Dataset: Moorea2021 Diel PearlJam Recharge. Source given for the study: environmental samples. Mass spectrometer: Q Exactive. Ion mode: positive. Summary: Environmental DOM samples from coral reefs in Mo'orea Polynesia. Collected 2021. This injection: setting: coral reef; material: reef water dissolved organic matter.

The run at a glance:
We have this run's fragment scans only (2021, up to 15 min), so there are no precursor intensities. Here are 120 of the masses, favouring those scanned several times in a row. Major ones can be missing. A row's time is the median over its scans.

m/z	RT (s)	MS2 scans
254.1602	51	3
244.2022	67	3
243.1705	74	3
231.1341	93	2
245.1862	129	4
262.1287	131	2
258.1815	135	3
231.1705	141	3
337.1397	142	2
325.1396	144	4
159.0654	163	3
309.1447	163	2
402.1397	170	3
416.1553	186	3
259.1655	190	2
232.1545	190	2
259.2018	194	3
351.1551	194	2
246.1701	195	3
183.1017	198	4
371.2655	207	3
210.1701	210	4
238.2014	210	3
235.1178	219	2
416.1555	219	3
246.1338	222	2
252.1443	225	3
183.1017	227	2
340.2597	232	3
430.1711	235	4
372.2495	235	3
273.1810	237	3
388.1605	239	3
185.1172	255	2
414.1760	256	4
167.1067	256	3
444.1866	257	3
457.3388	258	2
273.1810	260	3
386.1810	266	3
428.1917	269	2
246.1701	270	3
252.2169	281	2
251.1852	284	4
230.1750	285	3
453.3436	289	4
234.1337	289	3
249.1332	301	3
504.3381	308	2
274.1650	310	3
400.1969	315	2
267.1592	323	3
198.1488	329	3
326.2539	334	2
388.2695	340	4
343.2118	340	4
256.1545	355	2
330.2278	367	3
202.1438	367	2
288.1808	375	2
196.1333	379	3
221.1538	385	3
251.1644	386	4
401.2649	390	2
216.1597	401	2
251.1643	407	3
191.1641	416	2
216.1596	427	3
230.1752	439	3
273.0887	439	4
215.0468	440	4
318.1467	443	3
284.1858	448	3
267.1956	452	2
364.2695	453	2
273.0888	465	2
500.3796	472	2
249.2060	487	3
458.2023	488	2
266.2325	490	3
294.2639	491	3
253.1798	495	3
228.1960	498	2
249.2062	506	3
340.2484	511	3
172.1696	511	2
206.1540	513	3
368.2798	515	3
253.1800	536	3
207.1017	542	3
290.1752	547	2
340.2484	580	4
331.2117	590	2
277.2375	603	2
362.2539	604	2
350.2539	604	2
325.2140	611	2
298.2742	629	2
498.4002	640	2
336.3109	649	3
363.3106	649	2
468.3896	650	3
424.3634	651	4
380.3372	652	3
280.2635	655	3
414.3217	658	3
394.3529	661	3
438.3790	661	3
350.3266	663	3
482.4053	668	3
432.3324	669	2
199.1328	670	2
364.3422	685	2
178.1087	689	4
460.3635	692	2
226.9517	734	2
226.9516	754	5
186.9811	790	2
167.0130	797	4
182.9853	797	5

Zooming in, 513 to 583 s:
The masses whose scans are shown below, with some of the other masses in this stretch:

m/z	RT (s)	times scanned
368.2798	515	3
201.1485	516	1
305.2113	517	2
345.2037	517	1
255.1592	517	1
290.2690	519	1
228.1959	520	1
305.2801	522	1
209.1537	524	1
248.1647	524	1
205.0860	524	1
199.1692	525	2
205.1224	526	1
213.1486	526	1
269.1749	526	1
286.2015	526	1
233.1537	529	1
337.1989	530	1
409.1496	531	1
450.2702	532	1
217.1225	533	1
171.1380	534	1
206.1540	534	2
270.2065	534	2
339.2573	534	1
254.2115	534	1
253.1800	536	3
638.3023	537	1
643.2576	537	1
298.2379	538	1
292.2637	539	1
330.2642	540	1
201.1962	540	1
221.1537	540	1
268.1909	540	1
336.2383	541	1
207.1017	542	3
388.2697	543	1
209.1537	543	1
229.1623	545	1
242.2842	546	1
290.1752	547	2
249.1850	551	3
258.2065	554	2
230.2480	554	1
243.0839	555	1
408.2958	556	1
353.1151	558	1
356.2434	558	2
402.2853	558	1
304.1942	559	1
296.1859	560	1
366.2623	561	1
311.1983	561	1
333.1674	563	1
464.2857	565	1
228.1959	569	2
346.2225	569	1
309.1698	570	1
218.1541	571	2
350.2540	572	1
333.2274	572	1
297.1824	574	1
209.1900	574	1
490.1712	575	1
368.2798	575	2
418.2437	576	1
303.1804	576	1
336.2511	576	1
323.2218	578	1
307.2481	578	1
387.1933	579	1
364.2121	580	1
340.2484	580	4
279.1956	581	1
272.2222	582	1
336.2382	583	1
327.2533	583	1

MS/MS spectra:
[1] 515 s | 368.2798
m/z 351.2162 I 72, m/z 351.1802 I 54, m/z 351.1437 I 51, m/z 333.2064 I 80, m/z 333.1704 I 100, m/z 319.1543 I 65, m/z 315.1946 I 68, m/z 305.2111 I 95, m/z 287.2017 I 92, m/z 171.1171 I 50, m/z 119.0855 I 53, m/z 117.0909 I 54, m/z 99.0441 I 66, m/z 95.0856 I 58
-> Tentative composition C21H38NO4+.
Fragment ions:
- m/z 95.0856 C7H11+
- m/z 99.0441 C5H7O2+
- m/z 117.0909 C6H13O2+
- m/z 119.0855 C9H11+
- m/z 171.1171 C13H15+
- m/z 287.2017 C19H27O2+
- m/z 305.2111 C19H29O3+

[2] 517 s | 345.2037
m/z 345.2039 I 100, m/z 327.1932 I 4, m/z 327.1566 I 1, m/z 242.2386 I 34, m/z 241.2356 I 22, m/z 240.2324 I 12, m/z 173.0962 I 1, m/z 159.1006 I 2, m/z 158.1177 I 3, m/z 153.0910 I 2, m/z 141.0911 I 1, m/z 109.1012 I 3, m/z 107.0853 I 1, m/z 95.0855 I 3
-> Composition C19H30NaO4+; not identified further. This ion alone may not settle the call.

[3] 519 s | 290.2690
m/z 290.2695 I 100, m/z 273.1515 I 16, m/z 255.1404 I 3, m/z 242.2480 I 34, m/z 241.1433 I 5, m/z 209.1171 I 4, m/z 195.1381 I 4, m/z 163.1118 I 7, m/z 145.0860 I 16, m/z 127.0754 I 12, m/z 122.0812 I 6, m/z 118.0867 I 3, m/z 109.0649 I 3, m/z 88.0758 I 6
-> C16H36NO3+; most likely C16H35NO3 as [M+H]+. No structure assigned.
Fragment ions:
- m/z 88.0758 C4H10NO+
- m/z 109.0649 C7H9O+
- m/z 118.0867 C5H12NO2+ loss of C11H24O
- m/z 122.0812 C4H12NO3+ loss of C12H24
- m/z 127.0754 C7H11O2+
- m/z 145.0860 C7H13O3+
- m/z 242.2480 C15H32NO+ loss of CH4O2
- m/z 290.2695 C16H36NO3+ (precursor)
Ranked candidates for C16H32O3 [M+NH4]+:
- 16-hydroxypalmitic acid, O=C(O)CCCCCCCCCCCCCCCO 0.09
- hydroxyhexadecanoate, CCCCCCCCCCCCCCC(O)C(=O)O 0.03
- other 0.88

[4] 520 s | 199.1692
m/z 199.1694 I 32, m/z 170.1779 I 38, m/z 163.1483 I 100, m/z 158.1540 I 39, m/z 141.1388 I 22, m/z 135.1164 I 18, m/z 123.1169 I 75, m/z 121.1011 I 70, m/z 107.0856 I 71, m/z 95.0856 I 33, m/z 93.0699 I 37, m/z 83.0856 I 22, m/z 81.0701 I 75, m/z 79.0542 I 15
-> C12H23O2+; most likely C12H22O2 as [M+H]+. No structure assigned.
Fragment ions:
- m/z 79.0542 C6H7+
- m/z 81.0701 C6H9+ loss of C6H14O2
- m/z 83.0856 C6H11+ loss of C6H12O2
- m/z 93.0699 C7H9+
- m/z 95.0856 C7H11+ loss of C5H12O2
- m/z 107.0856 C8H11+
- m/z 121.1011 C9H13+
- m/z 123.1169 C9H15+ loss of C3H8O2
- m/z 135.1164 C10H15+
- m/z 163.1483 C12H19+ loss of 2 H2O
- m/z 199.1694 C12H23O2+ (precursor)

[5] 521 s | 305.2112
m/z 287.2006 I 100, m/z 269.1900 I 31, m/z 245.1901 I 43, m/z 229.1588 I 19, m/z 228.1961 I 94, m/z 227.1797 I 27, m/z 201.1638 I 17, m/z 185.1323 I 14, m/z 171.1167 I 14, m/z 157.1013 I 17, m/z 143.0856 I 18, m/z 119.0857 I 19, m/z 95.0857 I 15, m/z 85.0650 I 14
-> C19H29O3+; most likely C19H28O3 as [M+H]+. No structure assigned.
Fragment ions:
- m/z 85.0650 C5H9O+
- m/z 95.0857 C7H11+
- m/z 119.0857 C9H11+ loss of C10H18O3
- m/z 143.0856 C11H11+ loss of C8H18O3
- m/z 157.1013 C12H13+ loss of C7H16O3
- m/z 171.1167 C13H15+ loss of C6H14O3
- m/z 185.1323 C14H17+ loss of C5H12O3
- m/z 201.1638 C15H21+ loss of C4H8O3
- m/z 227.1797 C17H23+ loss of C2H6O3
- m/z 229.1588 C16H21O+ loss of C3H8O2
- m/z 245.1901 C17H25O+ loss of C2H4O2
- m/z 269.1900 C19H25O+ loss of 2 H2O
- m/z 287.2006 C19H27O2+ loss of H2O

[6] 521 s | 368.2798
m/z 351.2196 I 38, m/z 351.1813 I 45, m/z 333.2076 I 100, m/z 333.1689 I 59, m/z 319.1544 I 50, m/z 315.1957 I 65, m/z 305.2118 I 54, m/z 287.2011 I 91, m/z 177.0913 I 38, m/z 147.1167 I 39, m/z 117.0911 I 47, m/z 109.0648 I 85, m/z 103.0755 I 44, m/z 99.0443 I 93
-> Tentative composition C21H38NO4+.
Fragment ions:
- m/z 99.0443 C5H7O2+
- m/z 103.0755 C5H11O2+
- m/z 109.0648 C7H9O+
- m/z 117.0911 C6H13O2+
- m/z 147.1167 C11H15+
- m/z 177.0913 C11H13O2+
- m/z 287.2011 C19H27O2+
- m/z 305.2118 C19H29O3+

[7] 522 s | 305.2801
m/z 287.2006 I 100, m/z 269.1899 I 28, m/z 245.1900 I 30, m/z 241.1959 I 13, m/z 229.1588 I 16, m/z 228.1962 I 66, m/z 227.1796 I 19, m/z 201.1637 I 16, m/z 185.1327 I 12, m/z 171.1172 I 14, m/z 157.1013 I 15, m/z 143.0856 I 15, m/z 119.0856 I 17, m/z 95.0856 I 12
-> By mass alone: 95.0856 C7H11+. No formula scored well. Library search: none.

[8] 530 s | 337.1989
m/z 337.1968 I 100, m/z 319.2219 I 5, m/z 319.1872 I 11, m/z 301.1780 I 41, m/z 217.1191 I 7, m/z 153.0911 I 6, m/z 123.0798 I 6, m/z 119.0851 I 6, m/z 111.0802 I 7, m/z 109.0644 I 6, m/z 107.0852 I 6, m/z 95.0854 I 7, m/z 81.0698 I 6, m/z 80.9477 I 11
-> Losses from the precursor: 2 H2O to 301.1780. By mass alone: 119.0851 C9H11+, 111.0802 C7H11O+, 107.0852 C8H11+, 95.0854 C7H11+, 81.0698 C6H9+. Ranked ion formulas (unconfirmed): C17H30NaO5+, score 0.14. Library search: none.

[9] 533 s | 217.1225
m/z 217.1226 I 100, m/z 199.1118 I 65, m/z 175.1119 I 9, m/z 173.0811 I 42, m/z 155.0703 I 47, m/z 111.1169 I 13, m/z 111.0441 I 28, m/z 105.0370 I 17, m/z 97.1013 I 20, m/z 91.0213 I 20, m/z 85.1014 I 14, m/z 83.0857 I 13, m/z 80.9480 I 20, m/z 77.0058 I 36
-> Composition C14H17O2+; not identified further.

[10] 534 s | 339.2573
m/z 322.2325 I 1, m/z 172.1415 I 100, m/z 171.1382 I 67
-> Tentative composition C16H36NO6+. The selected precursor is its M+1 isotope peak.

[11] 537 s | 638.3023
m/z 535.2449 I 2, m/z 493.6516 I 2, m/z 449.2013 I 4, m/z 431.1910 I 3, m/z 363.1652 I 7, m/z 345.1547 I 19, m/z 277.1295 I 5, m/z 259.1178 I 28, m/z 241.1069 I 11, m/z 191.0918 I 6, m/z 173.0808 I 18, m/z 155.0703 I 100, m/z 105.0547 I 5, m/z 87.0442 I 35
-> Likely CC(O)CC(=O)OC(C)CC(=O)OC(C)CC(=O)OC(C)CC(=O)OC(C)CC(=O)OC(C)CC(=O)OC(C)CC(=O)O (C28H44O15, [M+NH4]+).
Fragment ions:
- m/z 87.0442 C4H7O2+
- m/z 105.0547 C4H9O3+
- m/z 155.0703 C8H11O3+
- m/z 173.0808 C8H13O4+
- m/z 191.0918 C8H15O5+
- m/z 241.1069 C12H17O5+
- m/z 259.1178 C12H19O6+
- m/z 277.1295 C12H21O7+
- m/z 345.1547 C16H25O8+
- m/z 363.1652 C16H27O9+
Ranked candidates for C28H44O15 [M+NH4]+:
- CC(O)CC(=O)OC(C)CC(=O)OC(C)CC(=O)OC(C)CC(=O)OC(C)CC(=O)OC(C)CC(=O)OC(C)CC(=O)O 0.75
- other 0.25

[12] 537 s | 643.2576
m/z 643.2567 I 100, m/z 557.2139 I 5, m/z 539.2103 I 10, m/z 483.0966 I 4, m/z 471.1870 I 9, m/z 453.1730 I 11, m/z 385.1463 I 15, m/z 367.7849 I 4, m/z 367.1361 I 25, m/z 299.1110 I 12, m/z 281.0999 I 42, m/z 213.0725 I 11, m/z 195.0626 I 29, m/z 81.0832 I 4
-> Appears at about the same time as scan 11, and together they fit one molecule, C28H44O15, as [M+NH4]+ there and [M+Na]+ here. Likely CC(O)CC(=O)OC(C)CC(=O)OC(C)CC(=O)OC(C)CC(=O)OC(C)CC(=O)OC(C)CC(=O)OC(C)CC(=O)O (C28H44O15, [M+Na]+). Likely class: Carboxylic acids and derivatives.
Fragment ions:
- m/z 195.0626 C8H12NaO4+
- m/z 281.0999 C12H18NaO6+
- m/z 299.1110 C12H20NaO7+
- m/z 367.1361 C16H24NaO8+
- m/z 385.1463 C16H26NaO9+
- m/z 453.1730 C20H30NaO10+ loss of C8H14O5
- m/z 471.1870 C22H31O11+ loss of C6H13NaO4
- m/z 539.2103 C24H36NaO12+ loss of C4H8O3
- m/z 643.2567 C28H44NaO15+ (precursor)
Ranked candidates for C28H44O15 [M+Na]+:
- CC(O)CC(=O)OC(C)CC(=O)OC(C)CC(=O)OC(C)CC(=O)OC(C)CC(=O)OC(C)CC(=O)OC(C)CC(=O)O 0.79
- other 0.21

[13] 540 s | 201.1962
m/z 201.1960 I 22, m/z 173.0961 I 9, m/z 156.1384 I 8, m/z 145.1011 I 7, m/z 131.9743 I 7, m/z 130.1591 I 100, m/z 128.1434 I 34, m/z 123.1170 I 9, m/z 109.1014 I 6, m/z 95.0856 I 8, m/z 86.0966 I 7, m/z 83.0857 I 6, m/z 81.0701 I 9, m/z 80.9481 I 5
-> C11H25N2O+; most likely C11H24N2O as [M+H]+. No structure assigned.
Fragment ions:
- m/z 81.0701 C6H9+
- m/z 83.0857 C6H11+ loss of C5H14N2O
- m/z 86.0966 C5H12N+ loss of C6H13NO
- m/z 95.0856 C7H11+
- m/z 109.1014 C8H13+
- m/z 123.1170 C9H15+
- m/z 128.1434 C8H18N+ loss of C3H7NO
- m/z 130.1591 C8H20N+ loss of C3H5NO
- m/z 156.1384 C9H18NO+ loss of C2H7N
- m/z 201.1960 C11H25N2O+ (precursor)

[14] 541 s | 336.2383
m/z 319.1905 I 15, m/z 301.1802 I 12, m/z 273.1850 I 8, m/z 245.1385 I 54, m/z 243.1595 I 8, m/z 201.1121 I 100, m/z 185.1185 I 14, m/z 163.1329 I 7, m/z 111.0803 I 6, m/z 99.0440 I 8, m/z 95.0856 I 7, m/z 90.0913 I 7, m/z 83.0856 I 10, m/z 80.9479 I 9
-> C16H34NO6+; most likely C16H30O6 as [M+NH4]+. No structure assigned. Some main peaks are unassigned, so the spectrum may be mixed.

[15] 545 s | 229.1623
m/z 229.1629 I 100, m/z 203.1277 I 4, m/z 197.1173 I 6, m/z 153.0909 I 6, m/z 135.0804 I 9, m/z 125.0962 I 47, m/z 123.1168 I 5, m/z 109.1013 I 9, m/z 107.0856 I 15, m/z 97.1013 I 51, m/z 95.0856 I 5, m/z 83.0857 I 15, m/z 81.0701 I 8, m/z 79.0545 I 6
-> Tentative composition C13H25OS+. The call may need more than this one scan.
Fragment ions:
- m/z 79.0545 C6H7+
- m/z 81.0701 C6H9+ loss of C7H16OS
- m/z 83.0857 C6H11+ loss of C7H14OS
- m/z 95.0856 C7H11+ loss of C6H14OS
- m/z 97.1013 C7H13+ loss of C6H12OS
- m/z 107.0856 C8H11+
- m/z 109.1013 C8H13+ loss of C5H12OS
- m/z 123.1168 C9H15+ loss of C4H10OS
- m/z 125.0962 C8H13O+ loss of C5H12S
- m/z 229.1629 C13H25OS+ (precursor)

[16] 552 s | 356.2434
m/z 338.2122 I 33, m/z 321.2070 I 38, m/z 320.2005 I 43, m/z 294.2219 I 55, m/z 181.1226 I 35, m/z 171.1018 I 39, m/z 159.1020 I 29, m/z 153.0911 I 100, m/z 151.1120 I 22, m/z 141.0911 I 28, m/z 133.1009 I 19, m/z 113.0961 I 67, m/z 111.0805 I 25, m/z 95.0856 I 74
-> C19H34NO5+; most likely C19H30O5 as [M+NH4]+. No structure assigned.
Fragment ions:
- m/z 95.0856 C7H11+
- m/z 111.0805 C7H11O+
- m/z 113.0961 C7H13O+
- m/z 133.1009 C10H13+
- m/z 141.0911 C8H13O2+
- m/z 151.1120 C10H15O+
- m/z 153.0911 C9H13O2+
- m/z 159.1020 C8H15O3+ loss of C11H19NO2
- m/z 171.1018 C9H15O3+ loss of C10H19NO2
- m/z 181.1226 C11H17O2+ loss of C8H17NO3
- m/z 321.2070 C19H29O4+ loss of H2O + NH3

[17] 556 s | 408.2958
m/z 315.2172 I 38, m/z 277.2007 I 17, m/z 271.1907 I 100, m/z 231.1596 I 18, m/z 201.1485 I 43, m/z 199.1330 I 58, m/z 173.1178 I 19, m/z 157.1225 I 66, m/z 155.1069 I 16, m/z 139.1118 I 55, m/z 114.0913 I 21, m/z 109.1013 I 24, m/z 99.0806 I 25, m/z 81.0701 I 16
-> Composition C20H42NO7+; not identified further. A better scan would help confirm this.
Fragment ions:
- m/z 81.0701 C6H9+
- m/z 99.0806 C6H11O+
- m/z 109.1013 C8H13+
- m/z 139.1118 C9H15O+
- m/z 155.1069 C9H15O2+
- m/z 157.1225 C9H17O2+
- m/z 173.1178 C9H17O3+
- m/z 199.1330 C11H19O3+
- m/z 201.1485 C11H21O3+
- m/z 231.1596 C12H23O4+ loss of C8H19NO3
- m/z 277.2007 C14H29O5+ loss of C6H13NO2
- m/z 315.2172 C17H31O5+

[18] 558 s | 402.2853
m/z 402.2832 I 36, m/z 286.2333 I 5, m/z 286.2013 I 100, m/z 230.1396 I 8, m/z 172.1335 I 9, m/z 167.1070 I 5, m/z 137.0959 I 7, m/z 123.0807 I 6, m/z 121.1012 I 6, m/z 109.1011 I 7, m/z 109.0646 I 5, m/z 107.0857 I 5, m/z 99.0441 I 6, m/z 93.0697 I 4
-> Tentative composition C21H40NO6+.
Fragment ions:
- m/z 93.0697 C7H9+
- m/z 99.0441 C5H7O2+
- m/z 107.0857 C8H11+
- m/z 109.0646 C7H9O+
- m/z 109.1011 C8H13+
- m/z 121.1012 C9H13+
- m/z 123.0807 C8H11O+
- m/z 137.0959 C9H13O+
- m/z 167.1070 C10H15O2+
- m/z 172.1335 C9H18NO2+
- m/z 230.1396 C11H20NO4+ loss of C10H20O2
- m/z 286.2013 C15H28NO4+ loss of C6H12O2
- m/z 402.2832 C21H40NO6+ (precursor)

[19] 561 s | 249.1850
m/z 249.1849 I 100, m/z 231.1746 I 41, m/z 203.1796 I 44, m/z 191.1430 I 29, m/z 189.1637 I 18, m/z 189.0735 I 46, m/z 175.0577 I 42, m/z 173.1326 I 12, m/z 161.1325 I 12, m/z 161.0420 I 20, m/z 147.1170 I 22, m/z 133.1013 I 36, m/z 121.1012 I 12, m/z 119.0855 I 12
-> Composition C16H25O2+; not identified further.
Fragment ions:
- m/z 119.0855 C9H11+ loss of C7H14O2
- m/z 121.1012 C9H13+ loss of C7H12O2
- m/z 133.1013 C10H13+ loss of C6H12O2
- m/z 147.1170 C11H15+ loss of C5H10O2
- m/z 161.1325 C12H17+ loss of C4H8O2
- m/z 173.1326 C13H17+ loss of C3H8O2
- m/z 189.1637 C14H21+ loss of C2H4O2
- m/z 191.1430 C13H19O+ loss of C3H6O
- m/z 203.1796 C15H23+ loss of CH2O2
- m/z 231.1746 C16H23O+ loss of H2O
- m/z 249.1849 C16H25O2+ (precursor)

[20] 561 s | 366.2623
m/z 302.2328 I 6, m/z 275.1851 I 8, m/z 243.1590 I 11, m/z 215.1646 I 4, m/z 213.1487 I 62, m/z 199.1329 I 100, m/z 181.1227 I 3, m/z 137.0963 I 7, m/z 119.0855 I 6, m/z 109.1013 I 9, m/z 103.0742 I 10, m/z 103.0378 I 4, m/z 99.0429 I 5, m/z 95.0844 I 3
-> By mass alone: 137.0963 C9H13O+, 119.0855 C9H11+, 109.1013 C8H13+. No formula scored well. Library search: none.

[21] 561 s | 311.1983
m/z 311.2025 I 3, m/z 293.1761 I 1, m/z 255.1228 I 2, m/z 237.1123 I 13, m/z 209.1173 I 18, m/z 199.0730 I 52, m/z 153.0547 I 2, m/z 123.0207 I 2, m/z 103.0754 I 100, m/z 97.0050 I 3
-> By mass alone: 103.0754 C5H11O2+. Ranked ion formulas (unconfirmed): C14H32O5P+, score 0.32. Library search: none.

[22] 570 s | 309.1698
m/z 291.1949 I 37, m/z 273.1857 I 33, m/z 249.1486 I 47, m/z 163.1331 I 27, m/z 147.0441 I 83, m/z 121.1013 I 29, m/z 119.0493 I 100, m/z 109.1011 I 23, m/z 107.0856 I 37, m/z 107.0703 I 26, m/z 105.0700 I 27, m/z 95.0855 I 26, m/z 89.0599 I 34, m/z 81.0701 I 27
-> C17H25O5+; most likely C17H24O5 as [M+H]+. No structure assigned.
Fragment ions:
- m/z 81.0701 C6H9+
- m/z 95.0855 C7H11+
- m/z 105.0700 C8H9+
- m/z 107.0703 C4H11O3+
- m/z 107.0856 C8H11+
- m/z 109.1011 C8H13+
- m/z 119.0493 C8H7O+ loss of C9H18O4
- m/z 121.1013 C9H13+ loss of C8H12O5
- m/z 147.0441 C9H7O2+ loss of C8H18O3
- m/z 163.1331 C8H19O3+ loss of C9H6O2
- m/z 249.1486 C15H21O3+ loss of C2H4O2

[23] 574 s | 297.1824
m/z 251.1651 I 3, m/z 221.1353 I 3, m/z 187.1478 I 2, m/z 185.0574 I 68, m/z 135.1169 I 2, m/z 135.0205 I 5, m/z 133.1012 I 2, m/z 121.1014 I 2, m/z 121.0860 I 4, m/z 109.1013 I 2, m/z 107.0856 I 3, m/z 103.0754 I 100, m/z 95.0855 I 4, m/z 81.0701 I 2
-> By mass alone: 103.0754 C5H11O2+. Ranked ion formulas (unconfirmed): C13H30O5P+, score 0.15. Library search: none.

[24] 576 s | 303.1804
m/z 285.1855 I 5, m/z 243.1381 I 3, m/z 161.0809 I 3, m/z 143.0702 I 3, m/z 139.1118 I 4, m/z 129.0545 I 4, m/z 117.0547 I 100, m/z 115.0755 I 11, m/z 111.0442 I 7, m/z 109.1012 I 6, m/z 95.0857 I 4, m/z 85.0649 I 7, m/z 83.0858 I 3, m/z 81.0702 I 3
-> Tentative composition C15H27O6+.
Fragment ions:
- m/z 85.0649 C5H9O+
- m/z 109.1012 C8H13+ loss of C7H14O6
- m/z 111.0442 C6H7O2+ loss of C9H20O4
- m/z 115.0755 C6H11O2+ loss of C9H16O4
- m/z 117.0547 C5H9O3+ loss of C10H18O3

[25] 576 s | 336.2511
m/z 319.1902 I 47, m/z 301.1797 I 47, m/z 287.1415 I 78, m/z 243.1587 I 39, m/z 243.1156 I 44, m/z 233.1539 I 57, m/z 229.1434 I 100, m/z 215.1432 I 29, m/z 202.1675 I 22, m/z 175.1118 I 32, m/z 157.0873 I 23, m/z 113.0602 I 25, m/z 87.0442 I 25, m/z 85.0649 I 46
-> Composition C18H35NNaO3+; not identified further. A better scan would help confirm this. Some main peaks are unassigned, so the spectrum may be mixed.

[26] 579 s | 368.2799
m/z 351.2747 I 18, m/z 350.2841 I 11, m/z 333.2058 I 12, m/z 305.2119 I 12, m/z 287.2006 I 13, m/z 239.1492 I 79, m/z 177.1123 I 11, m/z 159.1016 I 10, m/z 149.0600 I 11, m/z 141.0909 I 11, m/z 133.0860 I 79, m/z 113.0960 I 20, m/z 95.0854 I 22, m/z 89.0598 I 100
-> C21H38NO4+; most likely C21H34O4 as [M+NH4]+. No structure assigned.
Fragment ions:
- m/z 95.0854 C7H11+
- m/z 113.0960 C7H13O+
- m/z 141.0909 C8H13O2+
- m/z 149.0600 C9H9O2+
- m/z 159.1016 C8H15O3+
- m/z 287.2006 C19H27O2+
- m/z 305.2119 C19H29O3+

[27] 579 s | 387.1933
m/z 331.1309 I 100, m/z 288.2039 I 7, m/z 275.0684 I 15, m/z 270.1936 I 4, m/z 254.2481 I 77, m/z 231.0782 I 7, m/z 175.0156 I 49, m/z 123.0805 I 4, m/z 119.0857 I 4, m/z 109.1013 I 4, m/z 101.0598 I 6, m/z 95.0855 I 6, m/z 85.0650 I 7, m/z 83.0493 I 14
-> C21H27N2O5+; most likely C21H26N2O5 as [M+H]+. No structure assigned.

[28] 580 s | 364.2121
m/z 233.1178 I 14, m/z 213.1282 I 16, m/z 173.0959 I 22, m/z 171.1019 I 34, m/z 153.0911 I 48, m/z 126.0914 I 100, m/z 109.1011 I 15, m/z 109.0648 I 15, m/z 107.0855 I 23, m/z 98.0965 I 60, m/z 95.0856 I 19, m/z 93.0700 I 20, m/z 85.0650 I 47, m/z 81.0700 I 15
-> Composition C20H30NO5+; not identified further. A better scan would help confirm this.
Fragment ions:
- m/z 81.0700 C6H9+
- m/z 85.0650 C5H9O+
- m/z 93.0700 C7H9+
- m/z 95.0856 C7H11+
- m/z 107.0855 C8H11+
- m/z 109.0648 C7H9O+
- m/z 109.1011 C8H13+
- m/z 153.0911 C9H13O2+
- m/z 171.1019 C9H15O3+ loss of C11H15NO2
- m/z 173.0959 C12H13O+ loss of C8H17NO4
- m/z 213.1282 C15H17O+ loss of C5H13NO4
- m/z 233.1178 C14H17O3+ loss of C6H13NO2

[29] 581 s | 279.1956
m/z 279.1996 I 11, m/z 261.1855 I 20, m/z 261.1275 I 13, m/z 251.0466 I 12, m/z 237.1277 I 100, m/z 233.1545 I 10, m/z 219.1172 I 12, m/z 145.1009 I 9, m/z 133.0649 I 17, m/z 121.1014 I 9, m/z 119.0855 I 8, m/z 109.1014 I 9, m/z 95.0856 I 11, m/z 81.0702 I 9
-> Composition C17H27O3+; not identified further.

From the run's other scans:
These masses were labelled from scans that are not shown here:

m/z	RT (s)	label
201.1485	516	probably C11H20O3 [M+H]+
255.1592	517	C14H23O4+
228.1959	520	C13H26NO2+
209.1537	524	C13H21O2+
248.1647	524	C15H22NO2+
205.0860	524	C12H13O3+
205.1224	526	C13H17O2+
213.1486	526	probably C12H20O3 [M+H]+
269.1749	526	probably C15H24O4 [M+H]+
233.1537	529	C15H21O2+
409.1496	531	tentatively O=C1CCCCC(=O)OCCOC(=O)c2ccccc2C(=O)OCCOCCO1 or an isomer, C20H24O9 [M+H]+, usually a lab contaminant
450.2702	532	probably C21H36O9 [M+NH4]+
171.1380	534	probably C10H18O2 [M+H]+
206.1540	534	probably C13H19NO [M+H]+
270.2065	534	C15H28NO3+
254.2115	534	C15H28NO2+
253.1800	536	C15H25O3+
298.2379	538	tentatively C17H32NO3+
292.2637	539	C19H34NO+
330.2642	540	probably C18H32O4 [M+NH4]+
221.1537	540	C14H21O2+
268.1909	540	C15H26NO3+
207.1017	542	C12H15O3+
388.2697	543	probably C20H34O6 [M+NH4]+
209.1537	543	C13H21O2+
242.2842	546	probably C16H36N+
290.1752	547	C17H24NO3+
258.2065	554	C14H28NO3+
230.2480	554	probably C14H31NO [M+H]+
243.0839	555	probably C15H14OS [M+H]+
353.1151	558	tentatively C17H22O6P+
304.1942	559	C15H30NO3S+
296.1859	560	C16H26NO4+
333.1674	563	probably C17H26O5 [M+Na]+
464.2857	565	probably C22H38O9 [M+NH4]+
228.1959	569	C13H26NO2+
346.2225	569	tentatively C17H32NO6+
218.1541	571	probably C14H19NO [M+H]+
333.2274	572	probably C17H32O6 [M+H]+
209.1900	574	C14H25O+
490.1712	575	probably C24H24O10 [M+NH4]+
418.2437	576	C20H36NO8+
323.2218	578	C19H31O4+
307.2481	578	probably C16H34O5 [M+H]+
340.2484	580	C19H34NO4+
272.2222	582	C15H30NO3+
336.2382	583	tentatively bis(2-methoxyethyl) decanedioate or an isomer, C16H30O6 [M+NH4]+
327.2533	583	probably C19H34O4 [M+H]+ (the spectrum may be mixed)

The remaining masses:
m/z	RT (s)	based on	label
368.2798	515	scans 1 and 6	tentatively C21H38NO4+
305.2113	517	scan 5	probably C19H28O3 [M+H]+
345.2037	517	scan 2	probably C19H30NaO4+
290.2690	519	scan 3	probably C16H35NO3 [M+H]+
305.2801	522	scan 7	unknown
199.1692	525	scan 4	probably C12H22O2 [M+H]+
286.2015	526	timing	probably [M+NH4]+ of the molecule that gives 269.1749 (C15H24O4)
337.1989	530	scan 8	unknown
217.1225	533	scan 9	probably C14H17O2+
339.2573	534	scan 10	perhaps an isotope peak of C16H36NO6+
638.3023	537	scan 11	likely CC(O)CC(=O)OC(C)CC(=O)OC(C)CC(=O)OC(C)CC(=O)OC(C)CC(=O)OC(C)CC(=O)OC(C)CC(=O)O, C28H44O15 [M+NH4]+, usually a lab contaminant
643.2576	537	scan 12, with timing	probably [M+Na]+ of the molecule that gives 638.3023 (C28H44O15), usually a lab contaminant
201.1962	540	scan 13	probably C11H24N2O [M+H]+
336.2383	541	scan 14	probably C16H30O6 [M+NH4]+ (the spectrum may be mixed)
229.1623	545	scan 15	tentatively C13H25OS+
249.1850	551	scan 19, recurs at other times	C16H25O2+ (perhaps background, or a peak's tail)
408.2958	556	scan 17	probably C20H42NO7+
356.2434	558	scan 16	probably C19H30O5 [M+NH4]+
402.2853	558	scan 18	tentatively C21H40NO6+
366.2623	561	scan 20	unknown
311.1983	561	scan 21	unknown
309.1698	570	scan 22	probably C17H24O5 [M+H]+
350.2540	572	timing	probably [M+NH4]+ of the molecule that gives 333.2274 (C17H32O6)
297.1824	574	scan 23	unknown
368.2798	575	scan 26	probably C21H34O4 [M+NH4]+
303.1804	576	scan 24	tentatively C15H27O6+
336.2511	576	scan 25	probably C18H35NNaO3+ (the spectrum may be mixed)
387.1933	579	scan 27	probably C21H26N2O5 [M+H]+
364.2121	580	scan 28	probably C20H30NO5+
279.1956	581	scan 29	probably C17H27O3+

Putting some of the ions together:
- At 526 s, 2 masses probably come from one molecule, C15H24O4: 269.1749 [M+H]+ and 286.2015 [M+NH4]+.
- At 537 s, 2 masses probably come from one molecule, likely CC(O)CC(=O)OC(C)CC(=O)OC(C)CC(=O)OC(C)CC(=O)OC(C)CC(=O)OC(C)CC(=O)OC(C)CC(=O)O (C28H44O15), usually a lab contaminant: 638.3023 [M+NH4]+ and 643.2576 [M+Na]+.
- At 572 s, 2 masses probably come from one molecule, C17H32O6: 333.2274 [M+H]+ and 350.2540 [M+NH4]+.